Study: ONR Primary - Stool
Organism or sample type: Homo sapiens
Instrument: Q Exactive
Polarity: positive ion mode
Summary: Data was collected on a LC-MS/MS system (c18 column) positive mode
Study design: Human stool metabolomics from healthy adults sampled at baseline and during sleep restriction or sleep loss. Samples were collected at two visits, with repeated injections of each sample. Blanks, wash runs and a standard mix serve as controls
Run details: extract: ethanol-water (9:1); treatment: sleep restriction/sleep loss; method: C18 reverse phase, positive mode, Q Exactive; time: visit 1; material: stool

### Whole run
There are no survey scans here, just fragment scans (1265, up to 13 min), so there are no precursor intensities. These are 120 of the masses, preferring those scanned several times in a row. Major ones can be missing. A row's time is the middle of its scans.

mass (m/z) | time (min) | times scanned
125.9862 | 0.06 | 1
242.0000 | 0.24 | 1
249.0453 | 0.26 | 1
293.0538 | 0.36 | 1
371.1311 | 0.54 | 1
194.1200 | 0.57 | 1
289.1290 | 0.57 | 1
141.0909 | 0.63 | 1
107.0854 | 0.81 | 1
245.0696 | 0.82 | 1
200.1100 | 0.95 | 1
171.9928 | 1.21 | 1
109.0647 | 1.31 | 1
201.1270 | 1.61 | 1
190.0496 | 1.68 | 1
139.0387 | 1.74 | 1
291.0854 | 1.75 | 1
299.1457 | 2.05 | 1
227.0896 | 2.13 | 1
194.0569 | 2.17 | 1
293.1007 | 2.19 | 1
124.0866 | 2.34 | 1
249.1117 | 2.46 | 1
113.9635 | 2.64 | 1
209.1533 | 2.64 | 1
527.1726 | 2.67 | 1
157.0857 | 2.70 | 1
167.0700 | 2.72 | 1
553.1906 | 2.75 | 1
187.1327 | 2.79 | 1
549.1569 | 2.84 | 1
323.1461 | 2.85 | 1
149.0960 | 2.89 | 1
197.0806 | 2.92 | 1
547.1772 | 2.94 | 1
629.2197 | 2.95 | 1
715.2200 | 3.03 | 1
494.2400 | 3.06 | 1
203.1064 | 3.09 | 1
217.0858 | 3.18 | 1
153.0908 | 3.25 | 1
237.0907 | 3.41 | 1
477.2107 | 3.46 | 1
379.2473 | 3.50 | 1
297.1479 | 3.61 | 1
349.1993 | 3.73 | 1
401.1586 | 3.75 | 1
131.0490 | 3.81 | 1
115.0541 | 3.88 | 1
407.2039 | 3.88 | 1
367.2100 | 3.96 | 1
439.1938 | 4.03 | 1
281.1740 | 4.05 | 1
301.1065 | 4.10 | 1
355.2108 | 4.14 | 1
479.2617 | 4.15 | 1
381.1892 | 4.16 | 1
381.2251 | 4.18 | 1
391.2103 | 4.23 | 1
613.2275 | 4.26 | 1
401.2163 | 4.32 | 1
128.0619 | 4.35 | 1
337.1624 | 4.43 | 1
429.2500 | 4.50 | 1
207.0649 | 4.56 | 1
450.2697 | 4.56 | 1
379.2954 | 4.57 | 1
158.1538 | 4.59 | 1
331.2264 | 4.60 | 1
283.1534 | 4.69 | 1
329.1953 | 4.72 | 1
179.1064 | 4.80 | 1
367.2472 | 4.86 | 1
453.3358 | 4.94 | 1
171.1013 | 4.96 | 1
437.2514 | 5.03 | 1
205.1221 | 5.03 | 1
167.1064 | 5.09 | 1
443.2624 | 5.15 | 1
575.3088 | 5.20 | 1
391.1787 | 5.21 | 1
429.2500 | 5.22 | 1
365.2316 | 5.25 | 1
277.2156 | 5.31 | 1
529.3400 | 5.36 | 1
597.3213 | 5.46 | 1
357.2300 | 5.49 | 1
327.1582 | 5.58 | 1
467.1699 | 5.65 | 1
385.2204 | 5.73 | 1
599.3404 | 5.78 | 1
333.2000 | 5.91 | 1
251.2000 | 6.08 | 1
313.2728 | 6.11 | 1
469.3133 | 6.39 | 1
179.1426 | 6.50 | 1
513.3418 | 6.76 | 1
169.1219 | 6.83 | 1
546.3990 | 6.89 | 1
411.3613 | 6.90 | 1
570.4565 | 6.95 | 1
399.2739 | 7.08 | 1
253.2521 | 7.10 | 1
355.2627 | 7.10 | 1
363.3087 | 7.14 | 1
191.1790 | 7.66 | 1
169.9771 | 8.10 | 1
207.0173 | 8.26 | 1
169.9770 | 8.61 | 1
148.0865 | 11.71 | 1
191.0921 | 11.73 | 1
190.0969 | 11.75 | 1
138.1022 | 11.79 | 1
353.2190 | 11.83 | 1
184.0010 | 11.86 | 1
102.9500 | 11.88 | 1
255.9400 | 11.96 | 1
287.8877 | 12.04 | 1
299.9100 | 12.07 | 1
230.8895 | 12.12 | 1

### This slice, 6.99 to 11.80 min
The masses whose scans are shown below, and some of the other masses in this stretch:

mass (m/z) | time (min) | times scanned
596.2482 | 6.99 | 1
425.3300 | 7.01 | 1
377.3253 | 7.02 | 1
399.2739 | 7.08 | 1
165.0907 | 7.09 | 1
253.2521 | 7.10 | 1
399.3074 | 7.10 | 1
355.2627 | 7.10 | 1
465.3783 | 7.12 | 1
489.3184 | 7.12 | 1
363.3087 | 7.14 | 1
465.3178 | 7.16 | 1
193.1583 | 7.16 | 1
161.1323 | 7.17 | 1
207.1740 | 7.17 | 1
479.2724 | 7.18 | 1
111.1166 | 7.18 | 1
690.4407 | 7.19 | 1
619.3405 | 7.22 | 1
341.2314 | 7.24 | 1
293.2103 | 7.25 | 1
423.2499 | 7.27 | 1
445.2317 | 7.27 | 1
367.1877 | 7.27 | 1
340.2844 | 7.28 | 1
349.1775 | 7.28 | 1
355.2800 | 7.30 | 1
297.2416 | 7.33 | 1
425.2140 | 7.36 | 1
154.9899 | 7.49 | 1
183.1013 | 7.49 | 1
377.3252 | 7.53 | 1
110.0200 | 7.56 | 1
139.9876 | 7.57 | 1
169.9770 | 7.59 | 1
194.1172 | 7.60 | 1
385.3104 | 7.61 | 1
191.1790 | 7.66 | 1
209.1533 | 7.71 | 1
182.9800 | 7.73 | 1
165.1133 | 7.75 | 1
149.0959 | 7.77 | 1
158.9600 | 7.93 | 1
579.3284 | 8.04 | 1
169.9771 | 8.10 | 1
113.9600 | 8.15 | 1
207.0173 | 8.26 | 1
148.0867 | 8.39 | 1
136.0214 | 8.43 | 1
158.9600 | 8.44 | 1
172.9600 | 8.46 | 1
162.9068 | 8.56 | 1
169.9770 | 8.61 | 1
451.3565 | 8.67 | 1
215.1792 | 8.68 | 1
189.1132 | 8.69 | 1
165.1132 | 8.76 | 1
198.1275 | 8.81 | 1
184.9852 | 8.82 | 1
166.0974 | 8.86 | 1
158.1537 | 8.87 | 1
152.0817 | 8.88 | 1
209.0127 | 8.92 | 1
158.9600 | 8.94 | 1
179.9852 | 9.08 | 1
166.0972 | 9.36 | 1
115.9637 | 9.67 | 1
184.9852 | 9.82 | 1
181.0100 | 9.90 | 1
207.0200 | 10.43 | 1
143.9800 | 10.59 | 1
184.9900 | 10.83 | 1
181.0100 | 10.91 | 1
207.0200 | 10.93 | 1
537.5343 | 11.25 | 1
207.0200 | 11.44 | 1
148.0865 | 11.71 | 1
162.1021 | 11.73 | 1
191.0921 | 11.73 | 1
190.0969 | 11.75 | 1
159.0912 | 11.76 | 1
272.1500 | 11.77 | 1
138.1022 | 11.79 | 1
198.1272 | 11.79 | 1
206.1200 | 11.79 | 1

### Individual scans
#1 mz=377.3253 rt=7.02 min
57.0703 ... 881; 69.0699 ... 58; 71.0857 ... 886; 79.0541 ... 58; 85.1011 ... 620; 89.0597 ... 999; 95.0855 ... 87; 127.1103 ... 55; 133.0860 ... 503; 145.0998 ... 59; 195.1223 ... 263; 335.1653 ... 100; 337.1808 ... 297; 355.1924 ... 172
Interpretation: Tentatively 2-[2-[2-(2-tridecoxyethoxy)ethoxy]ethoxy]ethanol, CCCCCCCCCCCCCOCCOCCOCCOCCO or a related isomer (C21H44O5, [M+H]+).
Fragment ions:
  195.1223: C8H19O5+ (loss of C13H26)
  95.0855: C7H11+
  85.1011: C6H13+
  79.0541: C6H7+
  71.0857: C5H11+
  69.0699: C5H9+
  57.0703: C4H9+

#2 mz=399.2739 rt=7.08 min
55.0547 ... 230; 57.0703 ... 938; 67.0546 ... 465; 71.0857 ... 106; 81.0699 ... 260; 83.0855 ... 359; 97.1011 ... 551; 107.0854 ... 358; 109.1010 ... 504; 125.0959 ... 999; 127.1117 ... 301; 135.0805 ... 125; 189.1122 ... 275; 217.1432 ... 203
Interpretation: Ranked ion formulas (unconfirmed): C22H39O6+ 0.87. The first would be C22H38O6 as [M+H]+. Assuming C22H39O6+: peaks explained: 217.1432 C11H21O4+, 189.1122 C9H17O4+, 135.0805 C9H11O+, 127.1117 C8H15O+, 125.0959 C8H13O+, 109.1010 C8H13+, 107.0854 C8H11+, 97.1011 C7H13+, 83.0855 C6H11+, 81.0699 C6H9+, 71.0857 C5H11+, 67.0546 C5H7+, 57.0703 C4H9+, 55.0547 C4H7+. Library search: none.

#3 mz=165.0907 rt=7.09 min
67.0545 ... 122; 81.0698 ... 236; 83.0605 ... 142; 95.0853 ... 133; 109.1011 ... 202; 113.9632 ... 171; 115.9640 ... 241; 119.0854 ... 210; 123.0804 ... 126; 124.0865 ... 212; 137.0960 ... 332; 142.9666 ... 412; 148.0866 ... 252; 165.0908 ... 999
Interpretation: The ion is C10H13O2+.

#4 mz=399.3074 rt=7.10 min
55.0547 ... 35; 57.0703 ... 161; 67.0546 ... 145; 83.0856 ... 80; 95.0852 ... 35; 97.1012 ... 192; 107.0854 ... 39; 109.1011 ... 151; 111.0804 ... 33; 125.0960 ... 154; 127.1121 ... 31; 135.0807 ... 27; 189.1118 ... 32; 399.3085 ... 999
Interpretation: Comes out with scan 1, and together they fit one molecule, C21H44O5, as [M+H]+ there and [M+Na]+ here. The ion is then C21H44NaO5+.
Fragment ions:
  399.3085: C21H44NaO5+ precursor
  189.1118: C9H17O4+
  135.0807: C9H11O+
  127.1121: C8H15O+
  125.0960: C8H13O+
  111.0804: C7H11O+
  109.1011: C8H13+
  107.0854: C8H11+
  97.1012: C7H13+
  95.0852: C7H11+
  83.0856: C6H11+
  67.0546: C5H7+
  57.0703: C4H9+
  55.0547: C4H7+

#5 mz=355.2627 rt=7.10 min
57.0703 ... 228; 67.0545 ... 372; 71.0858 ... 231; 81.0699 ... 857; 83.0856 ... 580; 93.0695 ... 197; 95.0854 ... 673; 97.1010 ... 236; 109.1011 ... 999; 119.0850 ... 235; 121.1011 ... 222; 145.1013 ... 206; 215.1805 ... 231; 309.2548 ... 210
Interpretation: Best ion formula, uncertain: C24H35O2+.
Fragment ions:
  145.1013: C11H13+
  121.1011: C9H13+
  119.0850: C9H11+
  109.1011: C8H13+
  97.1010: C7H13+
  95.0854: C7H11+
  93.0695: C7H9+
  83.0856: C6H11+
  81.0699: C6H9+
  71.0858: C5H11+
  67.0545: C5H7+
  57.0703: C4H9+

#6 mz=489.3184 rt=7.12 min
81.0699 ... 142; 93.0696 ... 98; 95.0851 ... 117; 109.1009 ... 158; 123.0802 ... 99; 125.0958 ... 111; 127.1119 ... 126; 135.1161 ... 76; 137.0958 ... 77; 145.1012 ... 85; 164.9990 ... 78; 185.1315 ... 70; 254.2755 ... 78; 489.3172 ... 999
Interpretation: Best ion formula, uncertain: C24H50KO7+. This ion alone may not settle the call.
Fragment ions:
  489.3172: C24H50KO7+ precursor
  185.1315: C14H17+
  145.1012: C11H13+
  137.0958: C9H13O+
  135.1161: C10H15+
  127.1119: C8H15O+
  125.0958: C8H13O+
  123.0802: C8H11O+
  109.1009: C8H13+
  95.0851: C7H11+
  93.0696: C7H9+
  81.0699: C6H9+

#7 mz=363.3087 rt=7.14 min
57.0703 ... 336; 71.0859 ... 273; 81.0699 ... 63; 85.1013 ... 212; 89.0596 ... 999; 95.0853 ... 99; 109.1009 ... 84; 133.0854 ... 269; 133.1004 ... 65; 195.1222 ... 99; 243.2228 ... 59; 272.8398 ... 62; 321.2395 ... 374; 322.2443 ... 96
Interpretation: Likely 3,6,9,12-Tetraoxatetracosan-1-ol, CCCCCCCCCCCCOCCOCCOCCOCCO or a close isomer (C20H42O5, [M+H]+).
Fragment ions:
  195.1222: C8H19O5+ (loss of C12H24)
  133.1004: C10H13+
  109.1009: C8H13+
  95.0853: C7H11+
  85.1013: C6H13+
  81.0699: C6H9+
  71.0859: C5H11+
  57.0703: C4H9+

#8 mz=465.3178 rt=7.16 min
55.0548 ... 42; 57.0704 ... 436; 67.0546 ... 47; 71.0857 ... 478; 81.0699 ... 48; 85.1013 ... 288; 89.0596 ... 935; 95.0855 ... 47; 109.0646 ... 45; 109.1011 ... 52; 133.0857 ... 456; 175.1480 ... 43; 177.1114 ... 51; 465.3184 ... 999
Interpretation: Low-mass fragments fit 133.0857 C6H13O3+, 109.1011 C8H13+, 95.0855 C7H11+, 89.0596 C4H9O2+, 85.1013 C6H13+, 81.0699 C6H9+, 71.0857 C5H11+, 67.0546 C5H7+, 57.0704 C4H9+. Possible markers: 133.0857 (polyethylene glycol unit), 89.0596 (polyethylene glycol unit). Ranked ion formulas (unconfirmed): C25H46NaO6+ 0.18. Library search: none.

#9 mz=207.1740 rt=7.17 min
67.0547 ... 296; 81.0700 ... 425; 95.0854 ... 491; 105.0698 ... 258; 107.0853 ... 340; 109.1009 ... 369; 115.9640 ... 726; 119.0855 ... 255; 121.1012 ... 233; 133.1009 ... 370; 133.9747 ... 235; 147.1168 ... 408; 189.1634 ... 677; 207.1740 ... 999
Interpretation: The ion is C14H23O+.
Fragment ions:
  207.1740: C14H23O+ precursor
  189.1634: C14H21+ (loss of H2O)
  147.1168: C11H15+ (loss of C3H8O)
  133.1009: C10H13+ (loss of C4H10O)
  121.1012: C9H13+ (loss of C5H10O)
  119.0855: C9H11+ (loss of C5H12O)
  109.1009: C8H13+ (loss of C6H10O)
  107.0853: C8H11+ (loss of C6H12O)
  105.0698: C8H9+ (loss of C6H14O)
  95.0854: C7H11+ (loss of C7H12O)
  81.0700: C6H9+ (loss of C8H14O)
  67.0547: C5H7+ (loss of C9H16O)

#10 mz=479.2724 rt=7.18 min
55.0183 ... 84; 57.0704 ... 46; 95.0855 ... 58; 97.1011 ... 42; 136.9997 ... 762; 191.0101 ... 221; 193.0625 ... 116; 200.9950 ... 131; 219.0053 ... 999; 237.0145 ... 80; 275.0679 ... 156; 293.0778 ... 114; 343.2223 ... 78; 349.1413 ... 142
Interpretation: Low-mass fragments fit 95.0855 C7H11+, 55.0183 C3H3O+. Formula: undetermined. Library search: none.

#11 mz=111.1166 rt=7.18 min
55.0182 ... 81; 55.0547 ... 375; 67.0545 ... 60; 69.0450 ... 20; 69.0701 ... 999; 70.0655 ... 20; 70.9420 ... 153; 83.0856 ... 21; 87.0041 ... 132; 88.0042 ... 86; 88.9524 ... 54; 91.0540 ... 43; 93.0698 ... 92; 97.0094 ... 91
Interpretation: The ion is C8H15+.
Fragment ions:
  69.0701: C5H9+ (loss of C3H6)
  67.0545: C5H7+ (loss of C3H8)
  55.0547: C4H7+ (loss of C4H8)

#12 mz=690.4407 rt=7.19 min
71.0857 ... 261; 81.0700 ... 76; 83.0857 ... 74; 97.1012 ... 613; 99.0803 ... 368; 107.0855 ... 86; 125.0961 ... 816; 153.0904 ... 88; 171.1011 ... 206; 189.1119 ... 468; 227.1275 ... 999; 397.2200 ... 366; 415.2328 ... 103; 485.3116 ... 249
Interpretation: Best ion formula, uncertain: C35H64NO12+.
Fragment ions:
  485.3116: C26H45O8+
  415.2328: C21H35O8+
  397.2200: C21H33O7+
  227.1275: C12H19O4+
  189.1119: C9H17O4+
  171.1011: C9H15O3+
  153.0904: C9H13O2+
  125.0961: C8H13O+
  107.0855: C8H11+
  99.0803: C6H11O+
  97.1012: C7H13+
  83.0857: C6H11+
  81.0700: C6H9+
  71.0857: C5H11+

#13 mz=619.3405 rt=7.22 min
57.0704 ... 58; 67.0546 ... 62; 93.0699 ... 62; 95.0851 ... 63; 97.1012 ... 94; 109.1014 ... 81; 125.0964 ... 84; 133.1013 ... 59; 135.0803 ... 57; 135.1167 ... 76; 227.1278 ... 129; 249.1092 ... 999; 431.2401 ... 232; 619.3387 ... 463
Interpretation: Low-mass fragments fit 135.1167 C10H15+, 135.0803 C9H11O+, 133.1013 C10H13+, 125.0964 C8H13O+, 109.1014 C8H13+, 97.1012 C7H13+, 95.0851 C7H11+, 93.0699 C7H9+, 67.0546 C5H7+, 57.0704 C4H9+. Formula: undetermined. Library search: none.

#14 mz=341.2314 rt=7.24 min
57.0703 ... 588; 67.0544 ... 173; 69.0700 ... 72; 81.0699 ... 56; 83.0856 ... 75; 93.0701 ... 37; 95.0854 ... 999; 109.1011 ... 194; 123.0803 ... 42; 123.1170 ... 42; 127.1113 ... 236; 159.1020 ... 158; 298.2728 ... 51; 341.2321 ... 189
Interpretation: Best ion formula, uncertain: C19H33O5+.
Fragment ions:
  341.2321: C19H33O5+ precursor
  159.1020: C8H15O3+ (loss of C11H18O2)
  127.1113: C8H15O+
  123.1170: C9H15+
  123.0803: C8H11O+
  109.1011: C8H13+
  95.0854: C7H11+
  83.0856: C6H11+
  81.0699: C6H9+
  69.0700: C5H9+
  67.0544: C5H7+
  57.0703: C4H9+

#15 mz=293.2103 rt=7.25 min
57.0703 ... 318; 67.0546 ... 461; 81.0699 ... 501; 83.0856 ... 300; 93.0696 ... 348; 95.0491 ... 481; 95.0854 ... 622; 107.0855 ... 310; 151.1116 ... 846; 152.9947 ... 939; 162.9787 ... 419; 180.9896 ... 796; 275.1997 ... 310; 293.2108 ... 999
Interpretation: The ion is C18H29O3+.
Fragment ions:
  293.2108: C18H29O3+ precursor
  275.1997: C18H27O2+ (loss of H2O)
  151.1116: C10H15O+ (loss of C8H14O2)
  107.0855: C8H11+ (loss of C10H18O3)
  95.0854: C7H11+ (loss of C11H18O3)
  95.0491: C6H7O+ (loss of C12H22O2)
  93.0696: C7H9+
  83.0856: C6H11+
  81.0699: C6H9+
  67.0546: C5H7+
  57.0703: C4H9+

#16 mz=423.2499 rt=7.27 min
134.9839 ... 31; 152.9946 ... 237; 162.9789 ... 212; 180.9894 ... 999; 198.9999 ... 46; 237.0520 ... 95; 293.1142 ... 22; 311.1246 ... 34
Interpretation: [M+H]+ of C20H39O7P; best candidate, uncertain: dibutyl 2-dibutoxyphosphorylbutanedioate, CCCCOC(=O)CC(C(=O)OCCCC)P(=O)(OCCCC)OCCCC.
Possible structures for C20H39O7P [M+H]+ (probability):
  dibutyl 2-dibutoxyphosphorylbutanedioate, CCCCOC(=O)CC(C(=O)OCCCC)P(=O)(OCCCC)OCCCC, p=0.63
  something else, p=0.37
Fragment ions:
  237.0520: C8H14O6P+ (loss of C12H26O)
  198.9999: C4H8O7P+
  180.9894: C4H6O6P+
  162.9789: C4H4O5P+
  152.9946: C3H6O5P+

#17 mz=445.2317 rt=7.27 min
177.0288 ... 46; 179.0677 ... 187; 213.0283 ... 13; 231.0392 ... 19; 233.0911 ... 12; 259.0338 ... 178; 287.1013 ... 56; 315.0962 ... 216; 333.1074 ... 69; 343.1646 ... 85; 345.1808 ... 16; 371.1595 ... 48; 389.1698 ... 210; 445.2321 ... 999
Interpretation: Comes out with scan 16, and the two masses fit one molecule, C20H39O7P, as [M+H]+ there and [M+Na]+ here. [M+Na]+ of C20H39O7P; best candidate, uncertain: dibutyl 2-dibutoxyphosphorylbutanedioate, CCCCOC(=O)CC(C(=O)OCCCC)P(=O)(OCCCC)OCCCC.
Possible structures for C20H39O7P [M+Na]+ (probability):
  dibutyl 2-dibutoxyphosphorylbutanedioate, CCCCOC(=O)CC(C(=O)OCCCC)P(=O)(OCCCC)OCCCC, p=0.54
  CC(C)COC(=O)CC(C(=O)OCC(C)C)P(=O)(OCC(C)C)OCC(C)C (in silico), p=0.06
  something else, p=0.40
Fragment ions:
  445.2321: C20H39NaO7P+ precursor
  389.1698: C16H31NaO7P+ (loss of C4H8)
  371.1595: C16H29NaO6P+ (loss of C4H10O)
  343.1646: C15H29NaO5P+ (loss of C5H10O2)
  333.1074: C12H23NaO7P+ (loss of C8H16)
  315.0962: C12H21NaO6P+ (loss of C8H18O)
  287.1013: C11H21NaO5P+ (loss of C9H18O2)
  259.0338: C8H13NaO6P+ (loss of C12H26O)
  233.0911: C8H19NaO4P+
  231.0392: C7H13NaO5P+
  213.0283: C7H11NaO4P+
  179.0677: C8H12NaO3+
  177.0288: C4H11NaO4P+

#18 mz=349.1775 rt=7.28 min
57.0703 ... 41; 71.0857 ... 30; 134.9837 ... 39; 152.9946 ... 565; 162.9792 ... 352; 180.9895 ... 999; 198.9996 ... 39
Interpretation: Ranked ion formulas (unconfirmed): C16H30O6P+ 0.35. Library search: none.

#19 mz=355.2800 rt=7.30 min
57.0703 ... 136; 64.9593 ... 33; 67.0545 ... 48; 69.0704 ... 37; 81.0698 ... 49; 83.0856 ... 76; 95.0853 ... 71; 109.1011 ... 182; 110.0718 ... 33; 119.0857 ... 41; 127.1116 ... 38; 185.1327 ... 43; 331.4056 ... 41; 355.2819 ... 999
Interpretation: Low-mass fragments fit 127.1116 C8H15O+, 119.0857 C9H11+, 109.1011 C8H13+, 95.0853 C7H11+, 83.0856 C6H11+, 81.0698 C6H9+, 69.0704 C5H9+, 67.0545 C5H7+, 57.0703 C4H9+. Formula: undetermined. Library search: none.

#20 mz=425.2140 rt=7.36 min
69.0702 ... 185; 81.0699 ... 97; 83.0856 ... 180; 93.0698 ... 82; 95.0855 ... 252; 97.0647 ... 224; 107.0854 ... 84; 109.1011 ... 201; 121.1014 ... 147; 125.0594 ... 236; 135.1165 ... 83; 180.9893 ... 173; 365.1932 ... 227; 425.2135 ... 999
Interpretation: Likely formula C20H34O8 ([M+Na]+, ion C20H34NaO8+).
Fragment ions:
  425.2135: C20H34NaO8+ precursor
  365.1932: C18H30NaO6+ (loss of C2H4O2)
  135.1165: C10H15+
  125.0594: C7H9O2+
  121.1014: C9H13+
  109.1011: C8H13+
  107.0854: C8H11+
  97.0647: C6H9O+
  95.0855: C7H11+
  93.0698: C7H9+
  83.0856: C6H11+
  81.0699: C6H9+
  69.0702: C5H9+

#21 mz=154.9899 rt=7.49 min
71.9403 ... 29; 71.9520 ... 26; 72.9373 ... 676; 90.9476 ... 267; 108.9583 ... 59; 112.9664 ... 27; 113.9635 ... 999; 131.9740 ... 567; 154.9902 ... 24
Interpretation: Reads as inorganic or metal-containing ion.

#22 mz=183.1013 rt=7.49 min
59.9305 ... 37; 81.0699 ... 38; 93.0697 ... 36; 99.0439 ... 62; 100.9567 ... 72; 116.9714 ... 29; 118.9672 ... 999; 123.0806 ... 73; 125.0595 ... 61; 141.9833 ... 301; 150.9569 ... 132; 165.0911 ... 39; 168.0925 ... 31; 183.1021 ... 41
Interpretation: The ion is C10H15O3+. Much of the strong signal is not assigned to this ion.

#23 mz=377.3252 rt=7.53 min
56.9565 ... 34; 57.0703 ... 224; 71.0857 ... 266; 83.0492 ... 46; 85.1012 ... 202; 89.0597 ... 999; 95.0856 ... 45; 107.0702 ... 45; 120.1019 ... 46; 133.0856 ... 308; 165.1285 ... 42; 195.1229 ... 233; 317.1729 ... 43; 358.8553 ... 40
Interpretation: Tentatively 2-[2-[2-(2-tridecoxyethoxy)ethoxy]ethoxy]ethanol, CCCCCCCCCCCCCOCCOCCOCCOCCO or a related isomer (C21H44O5, [M+H]+).
Fragment ions:
  195.1229: C8H19O5+ (loss of C13H26)
  107.0702: C4H11O3+
  95.0856: C7H11+
  85.1012: C6H13+
  83.0492: C5H7O+
  71.0857: C5H11+
  57.0703: C4H9+

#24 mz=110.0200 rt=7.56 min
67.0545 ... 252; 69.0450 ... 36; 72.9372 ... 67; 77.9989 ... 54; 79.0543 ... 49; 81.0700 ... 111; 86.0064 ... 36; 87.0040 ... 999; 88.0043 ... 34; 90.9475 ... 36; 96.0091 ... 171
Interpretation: Formula: undetermined. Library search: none.

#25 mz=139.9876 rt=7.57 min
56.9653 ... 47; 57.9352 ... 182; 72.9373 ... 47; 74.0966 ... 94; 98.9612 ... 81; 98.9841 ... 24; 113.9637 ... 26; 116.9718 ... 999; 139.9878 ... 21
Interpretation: Reads as inorganic or metal-containing ion.

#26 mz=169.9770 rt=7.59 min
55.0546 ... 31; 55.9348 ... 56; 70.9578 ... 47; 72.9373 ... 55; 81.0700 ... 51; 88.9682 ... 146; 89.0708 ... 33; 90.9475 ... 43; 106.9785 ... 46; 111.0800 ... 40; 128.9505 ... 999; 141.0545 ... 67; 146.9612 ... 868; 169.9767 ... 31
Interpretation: Reads as inorganic or metal-containing ion.

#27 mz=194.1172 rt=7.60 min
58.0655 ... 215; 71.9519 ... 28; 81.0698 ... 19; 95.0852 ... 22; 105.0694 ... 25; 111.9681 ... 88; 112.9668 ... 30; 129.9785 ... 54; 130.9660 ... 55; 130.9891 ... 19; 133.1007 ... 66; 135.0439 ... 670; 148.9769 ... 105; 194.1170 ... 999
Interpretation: Likely formula C11H16NO2 ([M]+, ion C11H16NO2+).
Possible structures for C11H16NO2 [M]+ (probability):
  (4-carboxyphenyl)methyl-trimethylazanium, C[N+](C)(C)Cc1ccc(C(=O)O)cc1, p=0.53
  something else, p=0.47
Fragment ions:
  194.1170: C11H16NO2+ precursor
  135.0439: C8H7O2+ (loss of C3H9N)
  133.1007: C10H13+ (loss of CH3NO2)
  58.0655: C3H8N+ (loss of C8H8O2)

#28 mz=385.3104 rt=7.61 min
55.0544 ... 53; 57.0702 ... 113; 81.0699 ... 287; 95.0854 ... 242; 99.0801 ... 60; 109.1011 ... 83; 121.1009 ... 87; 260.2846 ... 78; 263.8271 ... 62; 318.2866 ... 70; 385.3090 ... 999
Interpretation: Best ion formula, uncertain: C26H41O2+. A better scan would help confirm this.
Fragment ions:
  385.3090: C26H41O2+ precursor
  121.1009: C9H13+
  109.1011: C8H13+
  99.0801: C6H11O+
  95.0854: C7H11+
  81.0699: C6H9+
  57.0702: C4H9+
  55.0544: C4H7+

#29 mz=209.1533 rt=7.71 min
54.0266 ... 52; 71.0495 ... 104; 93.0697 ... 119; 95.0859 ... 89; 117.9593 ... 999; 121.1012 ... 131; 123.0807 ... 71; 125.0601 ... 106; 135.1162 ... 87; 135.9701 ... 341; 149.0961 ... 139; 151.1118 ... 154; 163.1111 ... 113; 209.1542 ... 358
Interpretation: Likely formula C13H20O2 ([M+H]+, ion C13H21O2+).

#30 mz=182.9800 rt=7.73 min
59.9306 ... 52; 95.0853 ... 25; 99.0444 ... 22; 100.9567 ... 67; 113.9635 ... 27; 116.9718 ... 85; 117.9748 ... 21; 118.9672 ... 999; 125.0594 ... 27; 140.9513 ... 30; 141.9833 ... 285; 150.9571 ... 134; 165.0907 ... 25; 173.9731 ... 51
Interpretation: Reads as inorganic or metal-containing ion.

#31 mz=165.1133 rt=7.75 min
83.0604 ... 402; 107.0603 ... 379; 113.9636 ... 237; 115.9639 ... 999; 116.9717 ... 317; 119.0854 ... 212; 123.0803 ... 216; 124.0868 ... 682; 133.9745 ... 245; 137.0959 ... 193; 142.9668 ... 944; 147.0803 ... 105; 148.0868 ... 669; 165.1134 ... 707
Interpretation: Best ion formula, uncertain: C8H13N4+.

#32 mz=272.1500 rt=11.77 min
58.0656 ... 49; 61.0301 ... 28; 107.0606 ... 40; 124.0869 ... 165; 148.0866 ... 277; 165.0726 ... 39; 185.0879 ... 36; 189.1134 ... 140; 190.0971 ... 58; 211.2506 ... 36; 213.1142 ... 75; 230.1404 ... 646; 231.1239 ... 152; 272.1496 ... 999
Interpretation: Best ion formula, uncertain: C14H18N5O+. This ion alone may not settle the call.
Fragment ions:
  272.1496: C14H18N5O+ precursor
  231.1239: C12H15N4O+ (loss of C2H3N)
  230.1404: C12H16N5+ (loss of C2H2O)
  213.1142: C12H13N4+ (loss of C2H5NO)
  190.0971: C10H12N3O+ (loss of C4H6N2)
  189.1134: C10H13N4+ (loss of C4H5NO)
  148.0866: C8H10N3+ (loss of C6H8N2O)
  124.0869: C6H10N3+ (loss of C8H8N2O)
  107.0606: C6H7N2+ (loss of C8H11N3O)
  58.0656: C3H8N+

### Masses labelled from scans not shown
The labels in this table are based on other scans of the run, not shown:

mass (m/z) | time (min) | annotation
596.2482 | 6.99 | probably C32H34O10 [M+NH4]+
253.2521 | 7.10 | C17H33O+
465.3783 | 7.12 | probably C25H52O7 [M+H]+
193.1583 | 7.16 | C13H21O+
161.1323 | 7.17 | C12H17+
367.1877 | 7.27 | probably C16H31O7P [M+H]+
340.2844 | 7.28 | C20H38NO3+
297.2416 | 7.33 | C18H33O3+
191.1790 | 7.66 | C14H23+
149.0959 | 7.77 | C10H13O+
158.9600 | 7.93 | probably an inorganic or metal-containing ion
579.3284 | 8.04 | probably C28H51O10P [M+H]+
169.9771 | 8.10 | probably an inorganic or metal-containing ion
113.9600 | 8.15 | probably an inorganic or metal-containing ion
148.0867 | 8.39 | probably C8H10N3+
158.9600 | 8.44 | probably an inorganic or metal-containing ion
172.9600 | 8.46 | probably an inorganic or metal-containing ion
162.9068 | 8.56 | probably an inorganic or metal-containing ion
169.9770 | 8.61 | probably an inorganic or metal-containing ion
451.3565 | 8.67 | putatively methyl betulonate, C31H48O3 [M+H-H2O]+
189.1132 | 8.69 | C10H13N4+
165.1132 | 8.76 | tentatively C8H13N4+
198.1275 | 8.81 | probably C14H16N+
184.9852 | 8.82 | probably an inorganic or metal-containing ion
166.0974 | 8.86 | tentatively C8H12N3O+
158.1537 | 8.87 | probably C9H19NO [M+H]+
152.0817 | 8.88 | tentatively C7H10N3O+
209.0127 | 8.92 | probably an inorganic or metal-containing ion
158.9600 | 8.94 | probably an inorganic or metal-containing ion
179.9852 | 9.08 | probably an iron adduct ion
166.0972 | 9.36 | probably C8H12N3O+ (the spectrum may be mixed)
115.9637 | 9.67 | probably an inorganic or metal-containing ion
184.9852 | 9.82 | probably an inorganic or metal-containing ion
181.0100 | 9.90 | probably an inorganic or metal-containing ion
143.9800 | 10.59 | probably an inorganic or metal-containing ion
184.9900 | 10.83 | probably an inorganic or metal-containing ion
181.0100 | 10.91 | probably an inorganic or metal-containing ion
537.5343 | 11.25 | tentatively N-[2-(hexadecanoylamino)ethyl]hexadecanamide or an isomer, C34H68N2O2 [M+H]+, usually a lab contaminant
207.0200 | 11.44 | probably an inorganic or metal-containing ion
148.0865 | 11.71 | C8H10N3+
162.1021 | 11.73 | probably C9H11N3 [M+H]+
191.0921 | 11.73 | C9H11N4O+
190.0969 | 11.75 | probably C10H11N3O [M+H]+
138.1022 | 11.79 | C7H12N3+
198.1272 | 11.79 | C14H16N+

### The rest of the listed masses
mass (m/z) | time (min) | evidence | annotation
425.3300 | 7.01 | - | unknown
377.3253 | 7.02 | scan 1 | tentatively 2-[2-[2-(2-tridecoxyethoxy)ethoxy]ethoxy]ethanol or an isomer, C21H44O5 [M+H]+, usually a lab contaminant
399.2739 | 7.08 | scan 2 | unknown
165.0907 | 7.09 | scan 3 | probably C10H13O2+
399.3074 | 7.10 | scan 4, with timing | probably [M+Na]+ of the molecule that gives 377.3253 (C21H44O5), usually a lab contaminant
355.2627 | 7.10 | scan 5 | tentatively C24H35O2+
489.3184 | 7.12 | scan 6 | tentatively C24H50KO7+
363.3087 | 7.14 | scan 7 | likely 3,6,9,12-Tetraoxatetracosan-1-ol or an isomer, C20H42O5 [M+H]+, usually a lab contaminant
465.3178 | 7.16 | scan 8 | unknown
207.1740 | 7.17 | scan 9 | C14H23O+
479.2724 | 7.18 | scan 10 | unknown
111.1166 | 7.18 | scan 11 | C8H15+
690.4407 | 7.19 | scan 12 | tentatively C35H64NO12+
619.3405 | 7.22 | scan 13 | unknown
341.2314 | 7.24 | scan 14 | tentatively C19H33O5+
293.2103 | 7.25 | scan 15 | C18H29O3+
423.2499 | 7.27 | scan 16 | tentatively dibutyl 2-dibutoxyphosphorylbutanedioate, C20H39O7P [M+H]+, usually a lab contaminant
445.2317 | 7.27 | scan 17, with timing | probably [M+Na]+ of the molecule that gives 423.2499 (tentatively dibutyl 2-dibutoxyphosphorylbutanedioate), usually a lab contaminant
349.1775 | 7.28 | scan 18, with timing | probably [M+H-H2O]+ of the molecule that gives 367.1877 (C16H31O7P)
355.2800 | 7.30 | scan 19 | unknown
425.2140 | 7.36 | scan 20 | probably C20H34O8 [M+Na]+
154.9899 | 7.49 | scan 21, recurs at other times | probably an inorganic or metal-containing ion (perhaps background, or a peak's tail)
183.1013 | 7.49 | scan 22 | probably C10H15O3+ (the spectrum may be mixed)
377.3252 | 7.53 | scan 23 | tentatively 2-[2-[2-(2-tridecoxyethoxy)ethoxy]ethoxy]ethanol or an isomer, C21H44O5 [M+H]+, usually a lab contaminant
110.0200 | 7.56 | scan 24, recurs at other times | unknown (perhaps background, or a peak's tail)
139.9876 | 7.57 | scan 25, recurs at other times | probably an inorganic or metal-containing ion (perhaps background, or a peak's tail)
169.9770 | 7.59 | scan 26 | probably an inorganic or metal-containing ion
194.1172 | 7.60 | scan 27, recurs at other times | probably C11H16NO2 [M]+ (perhaps background, or a peak's tail)
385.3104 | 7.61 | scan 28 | tentatively C26H41O2+
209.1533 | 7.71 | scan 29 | probably C13H20O2 [M+H]+
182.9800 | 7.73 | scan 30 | probably an inorganic or metal-containing ion
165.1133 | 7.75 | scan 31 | tentatively C8H13N4+
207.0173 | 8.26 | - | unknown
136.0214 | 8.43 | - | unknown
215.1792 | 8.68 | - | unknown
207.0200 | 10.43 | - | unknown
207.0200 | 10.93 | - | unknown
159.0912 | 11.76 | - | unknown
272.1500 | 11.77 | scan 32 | tentatively C14H18N5O+
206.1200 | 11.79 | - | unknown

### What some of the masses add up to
- At 7.02 min, 2 masses probably come from one molecule, tentatively 2-[2-[2-(2-tridecoxyethoxy)ethoxy]ethoxy]ethanol or an isomer (C21H44O5), usually a lab contaminant: 377.3253 [M+H]+ and 399.3074 [M+Na]+.
- At 7.27 min, 2 masses probably come from one molecule, tentatively dibutyl 2-dibutoxyphosphorylbutanedioate (C20H39O7P), usually a lab contaminant: 423.2499 [M+H]+ and 445.2317 [M+Na]+.
- At 7.27 min, 2 masses probably come from one molecule, C16H31O7P: 367.1877 [M+H]+ and 349.1775 [M+H-H2O]+.